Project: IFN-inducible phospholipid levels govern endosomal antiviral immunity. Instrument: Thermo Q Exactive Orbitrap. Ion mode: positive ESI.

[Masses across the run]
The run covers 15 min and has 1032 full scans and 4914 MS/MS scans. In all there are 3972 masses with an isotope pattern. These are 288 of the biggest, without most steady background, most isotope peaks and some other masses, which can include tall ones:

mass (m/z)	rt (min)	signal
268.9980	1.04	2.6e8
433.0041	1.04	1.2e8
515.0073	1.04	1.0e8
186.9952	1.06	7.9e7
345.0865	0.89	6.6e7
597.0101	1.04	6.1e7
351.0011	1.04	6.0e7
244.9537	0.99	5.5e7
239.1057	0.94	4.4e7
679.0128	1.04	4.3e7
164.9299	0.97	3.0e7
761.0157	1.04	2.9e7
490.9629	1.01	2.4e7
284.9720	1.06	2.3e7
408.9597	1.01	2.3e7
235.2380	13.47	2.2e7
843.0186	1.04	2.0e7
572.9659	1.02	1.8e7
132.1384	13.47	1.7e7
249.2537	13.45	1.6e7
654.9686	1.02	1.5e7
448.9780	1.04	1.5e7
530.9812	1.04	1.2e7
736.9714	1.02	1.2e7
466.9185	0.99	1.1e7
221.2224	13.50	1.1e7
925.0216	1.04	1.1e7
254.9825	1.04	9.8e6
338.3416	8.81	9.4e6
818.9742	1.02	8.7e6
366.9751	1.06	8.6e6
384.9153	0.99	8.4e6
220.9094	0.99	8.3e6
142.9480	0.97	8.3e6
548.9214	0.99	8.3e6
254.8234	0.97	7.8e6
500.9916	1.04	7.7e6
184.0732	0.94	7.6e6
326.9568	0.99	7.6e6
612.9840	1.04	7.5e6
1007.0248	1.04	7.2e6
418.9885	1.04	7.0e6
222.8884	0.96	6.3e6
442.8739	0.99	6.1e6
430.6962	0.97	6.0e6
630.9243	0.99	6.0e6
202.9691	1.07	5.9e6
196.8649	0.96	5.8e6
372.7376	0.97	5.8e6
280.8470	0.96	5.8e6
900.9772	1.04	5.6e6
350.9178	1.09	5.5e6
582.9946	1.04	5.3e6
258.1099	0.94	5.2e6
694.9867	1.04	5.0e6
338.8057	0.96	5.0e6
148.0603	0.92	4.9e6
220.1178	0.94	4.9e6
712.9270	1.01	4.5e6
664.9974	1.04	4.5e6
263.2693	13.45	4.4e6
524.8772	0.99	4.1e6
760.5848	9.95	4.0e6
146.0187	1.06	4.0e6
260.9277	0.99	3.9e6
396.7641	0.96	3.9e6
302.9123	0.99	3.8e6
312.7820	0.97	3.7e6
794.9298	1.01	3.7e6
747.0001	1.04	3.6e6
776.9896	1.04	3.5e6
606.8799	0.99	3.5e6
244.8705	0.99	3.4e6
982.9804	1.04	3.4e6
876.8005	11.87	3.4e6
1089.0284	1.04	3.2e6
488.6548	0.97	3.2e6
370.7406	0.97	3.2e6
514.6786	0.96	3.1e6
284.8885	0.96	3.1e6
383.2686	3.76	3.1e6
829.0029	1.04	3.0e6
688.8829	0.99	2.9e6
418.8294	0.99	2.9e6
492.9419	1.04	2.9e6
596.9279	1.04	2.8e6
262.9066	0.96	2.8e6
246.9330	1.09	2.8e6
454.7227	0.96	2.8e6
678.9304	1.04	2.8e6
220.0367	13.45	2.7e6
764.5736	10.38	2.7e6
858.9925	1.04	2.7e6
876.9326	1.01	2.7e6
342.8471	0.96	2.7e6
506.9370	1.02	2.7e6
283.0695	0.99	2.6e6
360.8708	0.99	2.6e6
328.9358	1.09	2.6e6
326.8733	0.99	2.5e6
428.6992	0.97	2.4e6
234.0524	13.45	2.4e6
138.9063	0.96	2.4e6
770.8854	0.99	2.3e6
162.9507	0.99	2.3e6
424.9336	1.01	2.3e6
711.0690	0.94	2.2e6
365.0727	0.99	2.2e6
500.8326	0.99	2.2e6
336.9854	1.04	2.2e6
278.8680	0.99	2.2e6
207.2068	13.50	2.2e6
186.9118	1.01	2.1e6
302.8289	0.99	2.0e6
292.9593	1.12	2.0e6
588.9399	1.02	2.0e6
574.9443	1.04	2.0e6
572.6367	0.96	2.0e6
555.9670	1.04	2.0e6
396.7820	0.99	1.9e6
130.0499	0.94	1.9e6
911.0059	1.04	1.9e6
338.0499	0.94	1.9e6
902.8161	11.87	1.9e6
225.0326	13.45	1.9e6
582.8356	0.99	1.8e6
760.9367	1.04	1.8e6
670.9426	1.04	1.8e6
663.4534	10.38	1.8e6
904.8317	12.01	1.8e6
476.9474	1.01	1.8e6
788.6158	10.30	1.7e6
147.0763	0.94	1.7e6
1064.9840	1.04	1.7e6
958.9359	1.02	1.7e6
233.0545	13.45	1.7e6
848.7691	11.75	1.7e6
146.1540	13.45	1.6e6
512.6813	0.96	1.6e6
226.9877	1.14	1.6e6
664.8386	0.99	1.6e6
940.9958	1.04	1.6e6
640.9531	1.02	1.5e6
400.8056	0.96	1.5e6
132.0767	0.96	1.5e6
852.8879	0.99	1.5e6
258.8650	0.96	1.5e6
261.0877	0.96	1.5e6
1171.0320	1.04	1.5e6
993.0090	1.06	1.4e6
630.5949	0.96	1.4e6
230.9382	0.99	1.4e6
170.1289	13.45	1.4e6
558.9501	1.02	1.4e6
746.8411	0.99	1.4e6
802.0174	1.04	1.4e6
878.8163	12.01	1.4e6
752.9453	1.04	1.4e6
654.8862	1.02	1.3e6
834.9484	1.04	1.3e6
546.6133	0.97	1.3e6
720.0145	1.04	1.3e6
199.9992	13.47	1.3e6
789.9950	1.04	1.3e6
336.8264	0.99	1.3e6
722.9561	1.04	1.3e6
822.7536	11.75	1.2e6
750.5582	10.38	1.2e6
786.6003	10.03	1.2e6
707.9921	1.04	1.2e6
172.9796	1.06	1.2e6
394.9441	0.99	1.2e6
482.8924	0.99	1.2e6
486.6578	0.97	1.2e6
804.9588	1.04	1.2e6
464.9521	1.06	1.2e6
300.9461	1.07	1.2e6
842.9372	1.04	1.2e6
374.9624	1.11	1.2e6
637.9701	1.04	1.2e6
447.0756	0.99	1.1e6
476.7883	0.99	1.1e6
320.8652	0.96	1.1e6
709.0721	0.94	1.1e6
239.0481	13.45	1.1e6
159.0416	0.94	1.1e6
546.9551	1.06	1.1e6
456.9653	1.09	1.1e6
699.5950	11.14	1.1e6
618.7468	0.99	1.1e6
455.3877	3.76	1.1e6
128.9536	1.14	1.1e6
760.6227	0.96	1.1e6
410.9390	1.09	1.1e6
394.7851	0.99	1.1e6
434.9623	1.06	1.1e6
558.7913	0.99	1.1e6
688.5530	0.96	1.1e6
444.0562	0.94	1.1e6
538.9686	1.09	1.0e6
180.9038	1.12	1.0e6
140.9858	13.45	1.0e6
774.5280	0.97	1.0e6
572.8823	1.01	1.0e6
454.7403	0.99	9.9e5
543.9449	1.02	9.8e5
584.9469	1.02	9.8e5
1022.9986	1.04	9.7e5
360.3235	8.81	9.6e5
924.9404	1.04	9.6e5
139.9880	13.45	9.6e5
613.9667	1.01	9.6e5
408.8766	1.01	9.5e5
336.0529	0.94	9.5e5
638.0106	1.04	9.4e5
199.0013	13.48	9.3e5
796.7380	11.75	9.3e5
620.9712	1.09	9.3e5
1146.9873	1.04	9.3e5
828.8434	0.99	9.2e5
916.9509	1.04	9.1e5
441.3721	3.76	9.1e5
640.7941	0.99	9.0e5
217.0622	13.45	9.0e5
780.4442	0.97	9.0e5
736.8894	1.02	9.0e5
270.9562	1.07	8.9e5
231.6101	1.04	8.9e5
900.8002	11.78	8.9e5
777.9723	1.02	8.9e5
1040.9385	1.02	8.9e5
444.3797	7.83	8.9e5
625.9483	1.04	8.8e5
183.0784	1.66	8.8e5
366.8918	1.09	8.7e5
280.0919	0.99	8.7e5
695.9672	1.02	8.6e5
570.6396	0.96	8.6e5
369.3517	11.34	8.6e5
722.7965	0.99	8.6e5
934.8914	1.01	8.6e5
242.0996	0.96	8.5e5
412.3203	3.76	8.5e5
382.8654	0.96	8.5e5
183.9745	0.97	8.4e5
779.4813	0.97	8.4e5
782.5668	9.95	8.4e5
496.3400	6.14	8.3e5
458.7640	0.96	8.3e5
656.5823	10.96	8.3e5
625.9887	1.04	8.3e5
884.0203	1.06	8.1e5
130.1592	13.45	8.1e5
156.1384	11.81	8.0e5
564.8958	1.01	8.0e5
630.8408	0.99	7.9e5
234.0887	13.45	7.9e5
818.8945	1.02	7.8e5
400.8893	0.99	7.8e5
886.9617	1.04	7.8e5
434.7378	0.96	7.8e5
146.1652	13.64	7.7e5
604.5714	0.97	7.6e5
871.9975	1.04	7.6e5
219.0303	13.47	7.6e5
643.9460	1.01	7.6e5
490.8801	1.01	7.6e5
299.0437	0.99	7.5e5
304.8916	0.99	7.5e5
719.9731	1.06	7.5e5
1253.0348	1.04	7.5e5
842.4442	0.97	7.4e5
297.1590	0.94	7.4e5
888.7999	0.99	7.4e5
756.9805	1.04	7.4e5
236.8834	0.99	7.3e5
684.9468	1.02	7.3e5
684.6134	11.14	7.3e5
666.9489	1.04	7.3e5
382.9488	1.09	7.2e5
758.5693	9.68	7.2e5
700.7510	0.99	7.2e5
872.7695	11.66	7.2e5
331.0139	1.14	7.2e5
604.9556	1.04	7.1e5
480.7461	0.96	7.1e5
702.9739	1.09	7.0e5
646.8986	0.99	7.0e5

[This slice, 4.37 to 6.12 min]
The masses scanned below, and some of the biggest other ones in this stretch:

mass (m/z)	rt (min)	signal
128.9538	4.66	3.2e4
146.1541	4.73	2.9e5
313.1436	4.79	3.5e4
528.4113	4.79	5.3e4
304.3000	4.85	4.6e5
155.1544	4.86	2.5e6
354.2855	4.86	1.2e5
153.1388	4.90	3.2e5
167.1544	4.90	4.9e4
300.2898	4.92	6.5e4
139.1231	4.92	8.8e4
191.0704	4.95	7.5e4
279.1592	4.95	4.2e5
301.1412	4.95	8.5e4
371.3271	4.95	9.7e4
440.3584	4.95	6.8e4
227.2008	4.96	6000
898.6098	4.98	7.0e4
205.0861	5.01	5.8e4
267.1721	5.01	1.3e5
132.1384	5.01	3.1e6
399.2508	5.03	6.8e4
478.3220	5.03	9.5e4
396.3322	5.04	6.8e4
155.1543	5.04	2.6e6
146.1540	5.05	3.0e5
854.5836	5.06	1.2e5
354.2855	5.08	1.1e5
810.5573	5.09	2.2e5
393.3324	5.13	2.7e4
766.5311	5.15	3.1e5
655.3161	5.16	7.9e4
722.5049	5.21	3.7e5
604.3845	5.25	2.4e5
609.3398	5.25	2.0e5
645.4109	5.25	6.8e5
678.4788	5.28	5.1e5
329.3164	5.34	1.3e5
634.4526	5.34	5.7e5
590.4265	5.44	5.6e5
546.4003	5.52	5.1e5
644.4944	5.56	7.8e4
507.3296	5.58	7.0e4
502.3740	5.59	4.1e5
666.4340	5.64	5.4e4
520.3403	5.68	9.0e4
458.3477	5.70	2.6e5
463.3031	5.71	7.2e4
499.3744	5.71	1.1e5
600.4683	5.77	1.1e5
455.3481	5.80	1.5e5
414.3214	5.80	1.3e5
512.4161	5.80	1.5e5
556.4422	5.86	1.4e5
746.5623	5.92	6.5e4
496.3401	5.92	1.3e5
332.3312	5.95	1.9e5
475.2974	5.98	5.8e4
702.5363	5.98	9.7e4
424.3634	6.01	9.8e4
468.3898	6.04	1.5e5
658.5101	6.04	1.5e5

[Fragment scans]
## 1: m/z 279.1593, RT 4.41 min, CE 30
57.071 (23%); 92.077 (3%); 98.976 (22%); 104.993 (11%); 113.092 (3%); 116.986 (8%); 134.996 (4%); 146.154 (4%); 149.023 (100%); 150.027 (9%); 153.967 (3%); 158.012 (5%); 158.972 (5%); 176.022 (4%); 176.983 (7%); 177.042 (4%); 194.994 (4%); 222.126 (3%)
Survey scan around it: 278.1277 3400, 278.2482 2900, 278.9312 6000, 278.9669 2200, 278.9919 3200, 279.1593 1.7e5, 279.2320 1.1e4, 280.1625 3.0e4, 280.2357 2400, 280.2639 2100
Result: [M+H]+ of C16H22O4; best candidate, uncertain: MEHP, CCCCC(CC)COC(=O)c1ccccc1C(=O)O. Confidence 0.54. Class: Benzene and substituted derivatives.
Peak formulas, by exact mass: m/z 57.071 C4H9+; m/z 149.023 C8H5O3+
Possible structures for C16H22O4 [M+H]+ (probability): MEHP, CCCCC(CC)COC(=O)c1ccccc1C(=O)O, p=54%; Dibutyl phthalate, CCCCOC(=O)c1ccccc1C(=O)OCCCC, p=8%; Octyl hydrogen phthalate, CCCCCCCCOC(=O)c1ccccc1C(=O)O, p=6%; Diisobutyl phthalate, CC(C)COC(=O)c1ccccc1C(=O)OCC(C)C, p=4%; none of these, p=28%

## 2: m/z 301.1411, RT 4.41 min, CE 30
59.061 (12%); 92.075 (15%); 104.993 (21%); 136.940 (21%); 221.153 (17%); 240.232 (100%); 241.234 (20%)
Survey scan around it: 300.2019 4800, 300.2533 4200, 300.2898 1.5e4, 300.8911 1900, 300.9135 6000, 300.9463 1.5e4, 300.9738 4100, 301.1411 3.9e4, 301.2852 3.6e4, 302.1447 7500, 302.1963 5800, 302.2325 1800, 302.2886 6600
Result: Elutes with scan 1, and the two masses fit one molecule, C16H22O4, as [M+H]+ there and [M+Na]+ here. The ion is then C16H22NaO4+.

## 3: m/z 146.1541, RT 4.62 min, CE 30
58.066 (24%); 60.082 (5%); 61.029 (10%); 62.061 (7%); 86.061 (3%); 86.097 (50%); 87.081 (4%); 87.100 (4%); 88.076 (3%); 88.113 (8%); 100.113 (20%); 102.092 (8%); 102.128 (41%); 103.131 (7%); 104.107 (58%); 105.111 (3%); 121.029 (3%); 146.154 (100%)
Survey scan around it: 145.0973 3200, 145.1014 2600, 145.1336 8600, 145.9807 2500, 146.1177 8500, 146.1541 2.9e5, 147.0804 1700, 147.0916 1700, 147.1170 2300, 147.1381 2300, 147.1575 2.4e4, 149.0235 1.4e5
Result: The ion is C8H20NO+. Confidence 0.93. Class: Organonitrogen compounds.
Peak formulas, by exact mass: m/z 58.066 C3H8N+ (loss of C5H12O); m/z 60.082 C3H10N+ (loss of C5H10O); m/z 62.061 C2H8NO+ (loss of C6H12); m/z 86.097 C5H12N+ (loss of C3H8O); m/z 87.081 C5H11O+ (loss of C3H9N); m/z 88.076 C4H10NO+ (loss of C4H10); m/z 88.113 C5H14N+ (loss of C3H6O); m/z 100.113 C6H14N+ (loss of C2H6O); m/z 102.092 C5H12NO+ (loss of C3H8); m/z 102.128 C6H16N+ (loss of C2H4O); m/z 104.107 C5H14NO+ (loss of C3H6); m/z 146.154 precursor

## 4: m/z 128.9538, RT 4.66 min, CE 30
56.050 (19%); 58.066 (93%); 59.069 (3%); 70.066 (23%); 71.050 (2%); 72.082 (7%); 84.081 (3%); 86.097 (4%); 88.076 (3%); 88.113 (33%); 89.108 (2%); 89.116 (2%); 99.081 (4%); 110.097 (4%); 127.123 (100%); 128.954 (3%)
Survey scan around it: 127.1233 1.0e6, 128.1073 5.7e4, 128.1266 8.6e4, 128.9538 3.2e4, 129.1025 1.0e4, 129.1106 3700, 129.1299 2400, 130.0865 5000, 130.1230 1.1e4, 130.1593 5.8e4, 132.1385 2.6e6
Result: Not annotated.

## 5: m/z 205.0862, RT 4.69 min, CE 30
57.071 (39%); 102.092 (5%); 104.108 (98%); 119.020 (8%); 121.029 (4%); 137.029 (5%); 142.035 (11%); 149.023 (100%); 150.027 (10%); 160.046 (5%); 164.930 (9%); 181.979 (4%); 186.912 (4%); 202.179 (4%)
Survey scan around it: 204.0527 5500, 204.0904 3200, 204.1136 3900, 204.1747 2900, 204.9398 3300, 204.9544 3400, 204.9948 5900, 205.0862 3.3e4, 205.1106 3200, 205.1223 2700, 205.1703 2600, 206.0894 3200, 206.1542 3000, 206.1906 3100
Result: The ion is C12H13O3+. Confidence 0.94.
Peak formulas, by exact mass: m/z 57.071 C4H9+; m/z 121.029 C7H5O2+ (loss of C5H8O); m/z 149.023 C8H5O3+ (loss of C4H8)

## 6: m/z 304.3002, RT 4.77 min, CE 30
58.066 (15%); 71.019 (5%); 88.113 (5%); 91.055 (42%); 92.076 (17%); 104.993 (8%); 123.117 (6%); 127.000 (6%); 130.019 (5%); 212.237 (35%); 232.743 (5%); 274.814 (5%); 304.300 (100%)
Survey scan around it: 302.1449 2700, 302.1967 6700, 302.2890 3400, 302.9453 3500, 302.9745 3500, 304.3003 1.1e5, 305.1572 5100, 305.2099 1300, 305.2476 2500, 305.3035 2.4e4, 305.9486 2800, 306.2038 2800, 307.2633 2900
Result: The ion is C21H38N+. This scan alone may not settle the call.

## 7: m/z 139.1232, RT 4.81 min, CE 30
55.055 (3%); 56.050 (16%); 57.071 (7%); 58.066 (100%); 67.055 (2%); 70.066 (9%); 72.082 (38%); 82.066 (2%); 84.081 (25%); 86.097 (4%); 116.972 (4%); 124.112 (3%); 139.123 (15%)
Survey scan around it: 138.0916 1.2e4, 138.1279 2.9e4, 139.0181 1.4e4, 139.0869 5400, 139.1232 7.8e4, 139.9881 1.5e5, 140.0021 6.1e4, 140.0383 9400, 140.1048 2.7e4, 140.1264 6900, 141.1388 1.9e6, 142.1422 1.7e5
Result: The ion is C8H15N2+. Confidence 1.00.
Peak formulas, by exact mass: m/z 56.050 C3H6N+ (loss of C5H9N); m/z 57.071 C4H9+ (loss of C4H6N2); m/z 58.066 C3H8N+ (loss of C5H7N); m/z 70.066 C4H8N+ (loss of C4H7N); m/z 72.082 C4H10N+ (loss of C4H5N); m/z 84.081 C5H10N+ (loss of C3H5N); m/z 139.123 precursor

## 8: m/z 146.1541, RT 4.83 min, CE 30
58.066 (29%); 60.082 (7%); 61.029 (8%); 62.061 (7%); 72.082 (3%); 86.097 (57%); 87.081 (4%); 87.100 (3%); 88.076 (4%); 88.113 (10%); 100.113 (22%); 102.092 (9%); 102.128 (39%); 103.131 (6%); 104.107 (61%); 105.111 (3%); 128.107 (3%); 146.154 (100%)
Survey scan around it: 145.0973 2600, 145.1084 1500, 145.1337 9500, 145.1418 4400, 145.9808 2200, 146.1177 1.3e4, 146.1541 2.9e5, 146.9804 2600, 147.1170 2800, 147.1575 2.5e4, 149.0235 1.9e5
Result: The ion is C8H20NO+. Confidence 0.93.
Peak formulas, by exact mass: m/z 58.066 C3H8N+ (loss of C5H12O); m/z 60.082 C3H10N+ (loss of C5H10O); m/z 62.061 C2H8NO+ (loss of C6H12); m/z 72.082 C4H10N+ (loss of C4H10O); m/z 86.097 C5H12N+ (loss of C3H8O); m/z 87.081 C5H11O+ (loss of C3H9N); m/z 88.076 C4H10NO+ (loss of C4H10); m/z 88.113 C5H14N+ (loss of C3H6O); m/z 100.113 C6H14N+ (loss of C2H6O); m/z 102.092 C5H12NO+ (loss of C3H8); m/z 102.128 C6H16N+ (loss of C2H4O); m/z 104.107 C5H14NO+ (loss of C3H6); m/z 146.154 precursor

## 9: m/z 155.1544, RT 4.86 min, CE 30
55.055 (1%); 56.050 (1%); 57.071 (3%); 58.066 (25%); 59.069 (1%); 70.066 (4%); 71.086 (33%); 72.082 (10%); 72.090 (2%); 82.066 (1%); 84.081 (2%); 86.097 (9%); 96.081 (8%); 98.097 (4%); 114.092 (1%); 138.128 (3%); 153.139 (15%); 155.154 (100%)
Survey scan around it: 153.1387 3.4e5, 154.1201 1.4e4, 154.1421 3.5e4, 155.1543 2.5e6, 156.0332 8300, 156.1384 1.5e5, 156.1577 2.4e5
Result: The ion is C9H19N2+. Confidence 0.98.
Peak formulas, by exact mass: m/z 57.071 C4H9+ (loss of C5H10N2); m/z 58.066 C3H8N+ (loss of C6H11N); m/z 70.066 C4H8N+ (loss of C5H11N); m/z 71.086 C5H11+ (loss of C4H8N2); m/z 72.082 C4H10N+ (loss of C5H9N); m/z 82.066 C5H8N+ (loss of C4H11N); m/z 84.081 C5H10N+ (loss of C4H9N); m/z 86.097 C5H12N+ (loss of C4H7N); m/z 96.081 C6H10N+ (loss of C3H9N); m/z 98.097 C6H12N+ (loss of C3H7N); m/z 138.128 C9H16N+ (loss of NH3); m/z 155.154 precursor

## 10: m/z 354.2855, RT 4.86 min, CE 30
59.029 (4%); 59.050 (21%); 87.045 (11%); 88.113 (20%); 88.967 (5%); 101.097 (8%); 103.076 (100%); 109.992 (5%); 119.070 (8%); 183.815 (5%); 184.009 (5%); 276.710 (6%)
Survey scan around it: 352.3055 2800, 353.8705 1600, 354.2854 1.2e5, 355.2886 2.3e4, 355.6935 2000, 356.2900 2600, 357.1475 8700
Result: Likely formula C17H36O6 ([M+NH4]+, ion C17H40NO6+). Confidence 0.91. Class: Organooxygen compounds.
Peak formulas, by exact mass: m/z 59.050 C3H7O+; m/z 87.045 C4H7O2+; m/z 101.097 C6H13O+; m/z 103.076 C5H11O2+; m/z 119.070 C5H11O3+
Possible structures for C17H36O6 [M+NH4]+ (probability): CCCCOCCOCCOCOCCOCCOCCCC, p=40%; none of these, p=60%

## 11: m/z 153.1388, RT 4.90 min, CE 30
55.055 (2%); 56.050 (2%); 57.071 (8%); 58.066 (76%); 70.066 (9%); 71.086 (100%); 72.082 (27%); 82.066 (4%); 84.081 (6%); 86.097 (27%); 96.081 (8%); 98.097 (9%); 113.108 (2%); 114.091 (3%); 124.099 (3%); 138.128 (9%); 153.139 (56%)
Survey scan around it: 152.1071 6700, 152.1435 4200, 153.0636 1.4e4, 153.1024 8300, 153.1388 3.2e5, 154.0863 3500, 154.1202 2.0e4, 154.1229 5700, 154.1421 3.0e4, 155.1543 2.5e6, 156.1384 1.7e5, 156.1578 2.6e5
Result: The ion is C9H17N2+. Confidence 0.99.
Peak formulas, by exact mass: m/z 57.071 C4H9+ (loss of C5H8N2); m/z 58.066 C3H8N+ (loss of C6H9N); m/z 70.066 C4H8N+ (loss of C5H9N); m/z 71.086 C5H11+ (loss of C4H6N2); m/z 72.082 C4H10N+ (loss of C5H7N); m/z 84.081 C5H10N+ (loss of C4H7N); m/z 86.097 C5H12N+ (loss of C4H5N); m/z 96.081 C6H10N+ (loss of C3H7N); m/z 98.097 C6H12N+ (loss of C3H5N); m/z 153.139 precursor

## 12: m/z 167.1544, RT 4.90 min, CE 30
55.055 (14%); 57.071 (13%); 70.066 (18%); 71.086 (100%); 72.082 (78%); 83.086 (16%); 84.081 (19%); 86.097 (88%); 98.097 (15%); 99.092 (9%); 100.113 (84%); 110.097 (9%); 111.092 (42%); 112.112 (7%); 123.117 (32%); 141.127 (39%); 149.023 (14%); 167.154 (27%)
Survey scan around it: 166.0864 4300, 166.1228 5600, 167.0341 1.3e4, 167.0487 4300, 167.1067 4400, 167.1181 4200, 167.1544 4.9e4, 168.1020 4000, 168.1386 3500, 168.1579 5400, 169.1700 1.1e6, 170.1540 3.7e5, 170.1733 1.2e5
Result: The ion is C10H19N2+. Confidence 0.93.
Peak formulas, by exact mass: m/z 55.055 C4H7+; m/z 57.071 C4H9+; m/z 70.066 C4H8N+ (loss of C6H11N); m/z 71.086 C5H11+ (loss of C5H8N2); m/z 72.082 C4H10N+ (loss of C6H9N); m/z 83.086 C6H11+ (loss of C4H8N2); m/z 84.081 C5H10N+ (loss of C5H9N); m/z 86.097 C5H12N+ (loss of C5H7N); m/z 98.097 C6H12N+ (loss of C4H7N); m/z 99.092 C5H11N2+ (loss of C5H8); m/z 100.113 C6H14N+ (loss of C4H5N); m/z 110.097 C7H12N+ (loss of C3H7N); m/z 111.092 C6H11N2+ (loss of C4H8); m/z 112.112 C7H14N+ (loss of C3H5N); m/z 123.117 C9H15+ (loss of CH4N2); m/z 167.154 precursor

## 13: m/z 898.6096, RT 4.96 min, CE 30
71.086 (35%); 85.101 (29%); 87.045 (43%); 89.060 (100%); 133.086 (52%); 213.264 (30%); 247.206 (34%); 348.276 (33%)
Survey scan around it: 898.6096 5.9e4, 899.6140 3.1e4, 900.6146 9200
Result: The ion is C45H88NO16+. Confidence 0.96. Class: Phenol ethers.
Peak formulas, by exact mass: m/z 71.086 C5H11+; m/z 85.101 C6H13+; m/z 87.045 C4H7O2+; m/z 89.060 C4H9O2+; m/z 133.086 C6H13O3+; m/z 247.206 C17H27O+; m/z 348.276 C18H38NO5+

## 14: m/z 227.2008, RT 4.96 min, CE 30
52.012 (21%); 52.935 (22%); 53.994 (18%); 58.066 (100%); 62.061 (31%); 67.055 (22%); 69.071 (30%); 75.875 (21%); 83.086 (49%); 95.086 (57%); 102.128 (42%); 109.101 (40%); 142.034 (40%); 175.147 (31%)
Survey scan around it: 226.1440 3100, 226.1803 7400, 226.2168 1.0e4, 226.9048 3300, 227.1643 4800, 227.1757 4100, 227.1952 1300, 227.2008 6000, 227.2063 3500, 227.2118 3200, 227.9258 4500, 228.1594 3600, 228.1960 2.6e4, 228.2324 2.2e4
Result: Ion formula probably C14H27O2+. Much of the strong signal is not assigned to this ion. The spectrum may be mixed.

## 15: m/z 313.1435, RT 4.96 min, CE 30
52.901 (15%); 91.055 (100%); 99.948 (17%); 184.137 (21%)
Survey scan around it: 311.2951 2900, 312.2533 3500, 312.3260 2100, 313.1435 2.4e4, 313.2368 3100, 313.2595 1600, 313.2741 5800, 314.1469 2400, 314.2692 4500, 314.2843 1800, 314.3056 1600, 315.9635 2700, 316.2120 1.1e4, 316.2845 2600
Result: The ion is C19H21O4+. Confidence 0.92.
Peak formulas, by exact mass: m/z 91.055 C7H7+
Possible structures for C19H20O4 [M+H]+ (probability): Benzyl butyl phthalate, CCCCOC(=O)c1ccccc1C(=O)OCc1ccccc1, p=36%; none of these, p=64%

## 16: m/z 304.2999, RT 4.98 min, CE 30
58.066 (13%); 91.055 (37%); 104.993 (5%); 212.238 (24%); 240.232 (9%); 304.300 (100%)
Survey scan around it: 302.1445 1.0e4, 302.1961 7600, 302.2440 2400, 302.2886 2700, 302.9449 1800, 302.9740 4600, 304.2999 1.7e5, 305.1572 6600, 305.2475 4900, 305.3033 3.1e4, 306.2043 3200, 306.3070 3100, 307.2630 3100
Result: The ion is C21H38N+. Confidence 1.00. Class: Benzene and substituted derivatives.
Peak formulas, by exact mass: m/z 58.066 C3H8N+; m/z 91.055 C7H7+; m/z 212.238 C14H30N+ (loss of C7H8); m/z 304.300 precursor

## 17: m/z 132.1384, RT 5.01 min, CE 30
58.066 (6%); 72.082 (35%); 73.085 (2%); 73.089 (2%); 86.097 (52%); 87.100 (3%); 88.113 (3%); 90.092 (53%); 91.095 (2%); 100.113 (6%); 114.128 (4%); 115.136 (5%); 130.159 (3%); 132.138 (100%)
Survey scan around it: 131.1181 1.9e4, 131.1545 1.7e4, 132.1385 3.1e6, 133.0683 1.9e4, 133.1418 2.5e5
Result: The ion is C7H18NO+. Confidence 1.00. Class: Organonitrogen compounds.
Peak formulas, by exact mass: m/z 58.066 C3H8N+ (loss of C4H10O); m/z 72.082 C4H10N+ (loss of C3H8O); m/z 86.097 C5H12N+ (loss of C2H6O); m/z 88.113 C5H14N+ (loss of C2H4O); m/z 90.092 C4H12NO+ (loss of C3H6); m/z 100.113 C6H14N+ (loss of CH4O); m/z 114.128 C7H16N+ (loss of H2O); m/z 132.138 precursor

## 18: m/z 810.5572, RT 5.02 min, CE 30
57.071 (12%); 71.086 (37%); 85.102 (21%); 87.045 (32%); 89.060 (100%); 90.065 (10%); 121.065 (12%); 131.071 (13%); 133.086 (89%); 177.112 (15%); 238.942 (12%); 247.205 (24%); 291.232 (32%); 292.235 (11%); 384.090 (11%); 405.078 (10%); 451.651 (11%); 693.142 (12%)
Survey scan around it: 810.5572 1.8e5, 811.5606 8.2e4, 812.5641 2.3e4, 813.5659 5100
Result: Likely formula C41H76O14 ([M+NH4]+, ion C41H80NO14+). Confidence 0.91.
Peak formulas, by exact mass: m/z 57.071 C4H9+; m/z 71.086 C5H11+; m/z 85.102 C6H13+; m/z 87.045 C4H7O2+; m/z 89.060 C4H9O2+; m/z 121.065 C8H9O+; m/z 131.071 C6H11O3+; m/z 133.086 C6H13O3+; m/z 177.112 C8H17O4+; m/z 291.232 C19H31O2+; m/z 384.090 C13H20O13+•
Possible structures for C41H76O14 [M+NH4]+ (probability): CCCCCCCCCc1ccc(OCCOCCOCCOCCOCCOCCOCCOCCOCCOCCOCCOCCOCCO)cc1, p=46%; CCCCCCC(C)(C)c1ccc(OCCOCCOCCOCCOCCOCCOCCOCCOCCOCCOCCOCCOCCO)cc1, p=7%; CCC(C)CCC(CC)c1ccc(OCCOCCOCCOCCOCCOCCOCCOCCOCCOCCOCCOCCOCCO)cc1, p=5%; CCCCCC(C)(CC)c1ccc(OCCOCCOCCOCCOCCOCCOCCOCCOCCOCCOCCOCCOCCO)cc1, p=4%; none of these, p=38%

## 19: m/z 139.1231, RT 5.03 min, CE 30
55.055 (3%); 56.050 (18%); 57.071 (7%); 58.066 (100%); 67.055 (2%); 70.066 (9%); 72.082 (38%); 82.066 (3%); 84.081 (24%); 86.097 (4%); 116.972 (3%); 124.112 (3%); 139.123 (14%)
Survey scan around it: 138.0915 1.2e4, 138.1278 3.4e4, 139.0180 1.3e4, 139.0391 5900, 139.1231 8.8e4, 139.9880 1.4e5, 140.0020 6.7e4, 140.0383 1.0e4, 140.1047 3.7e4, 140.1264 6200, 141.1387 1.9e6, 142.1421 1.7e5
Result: The ion is C8H15N2+. Confidence 1.00.
Peak formulas, by exact mass: m/z 56.050 C3H6N+ (loss of C5H9N); m/z 57.071 C4H9+ (loss of C4H6N2); m/z 58.066 C3H8N+ (loss of C5H7N); m/z 70.066 C4H8N+ (loss of C4H7N); m/z 72.082 C4H10N+ (loss of C4H5N); m/z 84.081 C5H10N+ (loss of C3H5N); m/z 86.097 C5H12N+ (loss of C3H3N); m/z 139.123 precursor

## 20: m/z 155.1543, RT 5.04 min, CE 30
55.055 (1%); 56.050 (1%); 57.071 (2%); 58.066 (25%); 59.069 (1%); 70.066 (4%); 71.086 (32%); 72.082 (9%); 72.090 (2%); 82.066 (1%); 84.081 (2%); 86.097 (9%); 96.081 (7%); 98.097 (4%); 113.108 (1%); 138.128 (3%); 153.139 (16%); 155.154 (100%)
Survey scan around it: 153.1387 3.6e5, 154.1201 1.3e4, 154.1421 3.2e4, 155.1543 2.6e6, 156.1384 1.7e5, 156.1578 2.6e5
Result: The ion is C9H19N2+. Confidence 0.98.
Peak formulas, by exact mass: m/z 56.050 C3H6N+ (loss of C6H13N); m/z 57.071 C4H9+ (loss of C5H10N2); m/z 58.066 C3H8N+ (loss of C6H11N); m/z 70.066 C4H8N+ (loss of C5H11N); m/z 71.086 C5H11+ (loss of C4H8N2); m/z 72.082 C4H10N+ (loss of C5H9N); m/z 84.081 C5H10N+ (loss of C4H9N); m/z 86.097 C5H12N+ (loss of C4H7N); m/z 96.081 C6H10N+ (loss of C3H9N); m/z 98.097 C6H12N+ (loss of C3H7N); m/z 138.128 C9H16N+ (loss of NH3); m/z 155.154 precursor

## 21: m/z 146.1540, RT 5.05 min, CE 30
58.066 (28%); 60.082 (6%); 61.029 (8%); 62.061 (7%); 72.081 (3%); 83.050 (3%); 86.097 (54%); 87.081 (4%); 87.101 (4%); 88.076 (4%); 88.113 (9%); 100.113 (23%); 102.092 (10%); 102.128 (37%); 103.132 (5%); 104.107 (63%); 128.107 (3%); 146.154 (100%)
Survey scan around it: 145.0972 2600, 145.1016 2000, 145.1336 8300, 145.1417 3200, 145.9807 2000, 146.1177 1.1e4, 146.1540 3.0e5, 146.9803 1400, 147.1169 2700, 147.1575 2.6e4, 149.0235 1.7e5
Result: The ion is C8H20NO+. Confidence 0.93. Class: Organonitrogen compounds.
Peak formulas, by exact mass: m/z 58.066 C3H8N+ (loss of C5H12O); m/z 60.082 C3H10N+ (loss of C5H10O); m/z 62.061 C2H8NO+ (loss of C6H12); m/z 72.081 C4H10N+ (loss of C4H10O); m/z 86.097 C5H12N+ (loss of C3H8O); m/z 87.081 C5H11O+ (loss of C3H9N); m/z 88.076 C4H10NO+ (loss of C4H10); m/z 88.113 C5H14N+ (loss of C3H6O); m/z 100.113 C6H14N+ (loss of C2H6O); m/z 102.092 C5H12NO+ (loss of C3H8); m/z 102.128 C6H16N+ (loss of C2H4O); m/z 104.107 C5H14NO+ (loss of C3H6); m/z 146.154 precursor

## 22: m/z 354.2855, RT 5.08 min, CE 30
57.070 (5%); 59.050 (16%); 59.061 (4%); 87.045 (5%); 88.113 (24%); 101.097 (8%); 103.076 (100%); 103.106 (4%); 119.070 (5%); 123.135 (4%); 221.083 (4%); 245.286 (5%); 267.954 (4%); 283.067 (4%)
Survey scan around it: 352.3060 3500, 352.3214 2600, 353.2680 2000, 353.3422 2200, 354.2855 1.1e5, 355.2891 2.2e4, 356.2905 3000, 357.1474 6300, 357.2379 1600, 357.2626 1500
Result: The ion is C17H40NO6+. Confidence 0.99. Class: Organooxygen compounds.
Peak formulas, by exact mass: m/z 57.070 C4H9+; m/z 59.050 C3H7O+; m/z 87.045 C4H7O2+; m/z 101.097 C6H13O+; m/z 103.076 C5H11O2+; m/z 119.070 C5H11O3+

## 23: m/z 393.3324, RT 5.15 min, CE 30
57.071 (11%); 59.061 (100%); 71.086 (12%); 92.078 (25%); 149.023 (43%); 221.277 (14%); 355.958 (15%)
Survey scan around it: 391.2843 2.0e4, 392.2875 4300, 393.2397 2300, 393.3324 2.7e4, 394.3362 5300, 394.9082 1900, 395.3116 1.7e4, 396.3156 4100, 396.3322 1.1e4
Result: By mass alone: 149.023 C8H5O3+, 71.086 C5H11+. Possible markers: 149.023 (phthalate).

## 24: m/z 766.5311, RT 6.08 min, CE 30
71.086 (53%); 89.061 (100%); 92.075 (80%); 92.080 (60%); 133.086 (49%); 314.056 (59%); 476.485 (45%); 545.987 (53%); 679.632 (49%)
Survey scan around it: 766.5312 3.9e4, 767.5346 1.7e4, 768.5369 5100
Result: Ion formula probably C39H76NO13+.

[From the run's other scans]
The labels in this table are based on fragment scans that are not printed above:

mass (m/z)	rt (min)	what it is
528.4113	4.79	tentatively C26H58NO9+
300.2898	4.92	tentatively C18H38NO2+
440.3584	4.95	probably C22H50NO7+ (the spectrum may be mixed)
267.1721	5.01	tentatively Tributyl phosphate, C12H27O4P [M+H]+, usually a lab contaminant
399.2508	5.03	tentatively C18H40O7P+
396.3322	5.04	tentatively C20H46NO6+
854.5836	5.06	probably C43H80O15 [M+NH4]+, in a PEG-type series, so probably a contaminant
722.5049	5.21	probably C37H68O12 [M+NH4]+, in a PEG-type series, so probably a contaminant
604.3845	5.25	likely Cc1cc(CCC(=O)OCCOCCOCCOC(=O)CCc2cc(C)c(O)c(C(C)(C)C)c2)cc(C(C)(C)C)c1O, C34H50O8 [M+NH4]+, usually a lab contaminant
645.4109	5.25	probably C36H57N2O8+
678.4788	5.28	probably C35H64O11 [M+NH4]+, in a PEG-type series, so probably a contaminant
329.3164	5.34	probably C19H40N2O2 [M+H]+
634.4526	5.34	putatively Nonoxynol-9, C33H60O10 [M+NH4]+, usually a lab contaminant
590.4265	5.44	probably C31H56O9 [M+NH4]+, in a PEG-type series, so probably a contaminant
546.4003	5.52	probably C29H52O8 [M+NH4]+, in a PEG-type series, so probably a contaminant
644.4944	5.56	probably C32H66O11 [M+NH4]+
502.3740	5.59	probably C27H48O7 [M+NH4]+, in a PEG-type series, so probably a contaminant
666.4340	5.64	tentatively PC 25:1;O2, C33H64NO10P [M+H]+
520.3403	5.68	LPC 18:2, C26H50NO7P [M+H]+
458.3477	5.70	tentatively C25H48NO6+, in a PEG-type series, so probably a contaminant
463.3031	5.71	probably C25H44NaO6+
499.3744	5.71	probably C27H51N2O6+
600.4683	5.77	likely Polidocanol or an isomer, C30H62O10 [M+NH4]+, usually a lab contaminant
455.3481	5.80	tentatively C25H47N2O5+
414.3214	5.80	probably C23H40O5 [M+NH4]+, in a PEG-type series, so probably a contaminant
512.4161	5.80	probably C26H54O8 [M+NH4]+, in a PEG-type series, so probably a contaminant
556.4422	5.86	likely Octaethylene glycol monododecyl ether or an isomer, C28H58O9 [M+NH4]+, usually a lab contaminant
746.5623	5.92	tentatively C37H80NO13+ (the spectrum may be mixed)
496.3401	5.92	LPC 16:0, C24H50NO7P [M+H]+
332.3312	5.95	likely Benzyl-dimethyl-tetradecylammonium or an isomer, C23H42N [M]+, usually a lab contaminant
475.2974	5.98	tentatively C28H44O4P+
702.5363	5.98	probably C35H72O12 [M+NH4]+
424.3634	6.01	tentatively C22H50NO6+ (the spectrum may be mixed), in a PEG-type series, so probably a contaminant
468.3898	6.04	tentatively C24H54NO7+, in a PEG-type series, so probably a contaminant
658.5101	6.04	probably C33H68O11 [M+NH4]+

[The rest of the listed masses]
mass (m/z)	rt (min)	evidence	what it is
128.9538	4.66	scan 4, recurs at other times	unassigned (perhaps background, or a peak's tail)
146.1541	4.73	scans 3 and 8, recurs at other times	C8H20NO+ (perhaps background, or a peak's tail)
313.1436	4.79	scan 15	C19H21O4+
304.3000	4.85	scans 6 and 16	probably C21H38N+
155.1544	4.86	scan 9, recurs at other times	C9H19N2+ (perhaps background, or a peak's tail)
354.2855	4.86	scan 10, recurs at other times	probably C17H36O6 [M+NH4]+ (perhaps background, or a peak's tail)
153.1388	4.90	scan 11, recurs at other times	C9H17N2+ (perhaps background, or a peak's tail)
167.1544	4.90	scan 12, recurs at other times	C10H19N2+ (perhaps background, or a peak's tail)
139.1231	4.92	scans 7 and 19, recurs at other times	C8H15N2+ (perhaps background, or a peak's tail)
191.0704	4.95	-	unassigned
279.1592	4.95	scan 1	tentatively MEHP, C16H22O4 [M+H]+, usually a lab contaminant
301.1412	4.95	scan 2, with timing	probably [M+Na]+ of the molecule that gives 279.1592 (tentatively MEHP), usually a lab contaminant
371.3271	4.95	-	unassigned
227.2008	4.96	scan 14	tentatively C14H27O2+ (the spectrum may be mixed)
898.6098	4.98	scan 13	C45H88NO16+
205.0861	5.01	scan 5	C12H13O3+
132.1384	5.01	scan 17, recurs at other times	C7H18NO+ (perhaps background, or a peak's tail)
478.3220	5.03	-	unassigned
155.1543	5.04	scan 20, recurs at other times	C9H19N2+ (perhaps background, or a peak's tail)
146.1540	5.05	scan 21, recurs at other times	C8H20NO+ (perhaps background, or a peak's tail)
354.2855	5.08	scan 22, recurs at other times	C17H40NO6+ (perhaps background, or a peak's tail)
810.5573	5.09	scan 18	probably C41H76O14 [M+NH4]+, in a PEG-type series, so probably a contaminant
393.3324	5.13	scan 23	unassigned
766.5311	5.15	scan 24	tentatively C39H76NO13+, in a PEG-type series, so probably a contaminant
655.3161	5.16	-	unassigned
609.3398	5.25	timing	probably [M+Na]+ of the molecule that gives 604.3845 (C34H50O8), usually a lab contaminant
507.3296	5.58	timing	probably [M+Na]+ of the molecule that gives 502.3740 (C27H48O7), in a PEG-type series, so probably a contaminant

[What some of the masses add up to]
- At 4.95 min, 2 masses probably come from one molecule, tentatively MEHP (C16H22O4), usually a lab contaminant: 279.1592 [M+H]+ and 301.1412 [M+Na]+.
- At 5.25 min, 2 masses probably come from one molecule, likely Cc1cc(CCC(=O)OCCOCCOCCOC(=O)CCc2cc(C)c(O)c(C(C)(C)C)c2)cc(C(C)(C)C)c1O (C34H50O8), usually a lab contaminant: 604.3845 [M+NH4]+ and 609.3398 [M+Na]+.
- At 5.59 min, 2 masses probably come from one molecule, C27H48O7, in a PEG-type series, so probably a contaminant: 502.3740 [M+NH4]+ and 507.3296 [M+Na]+.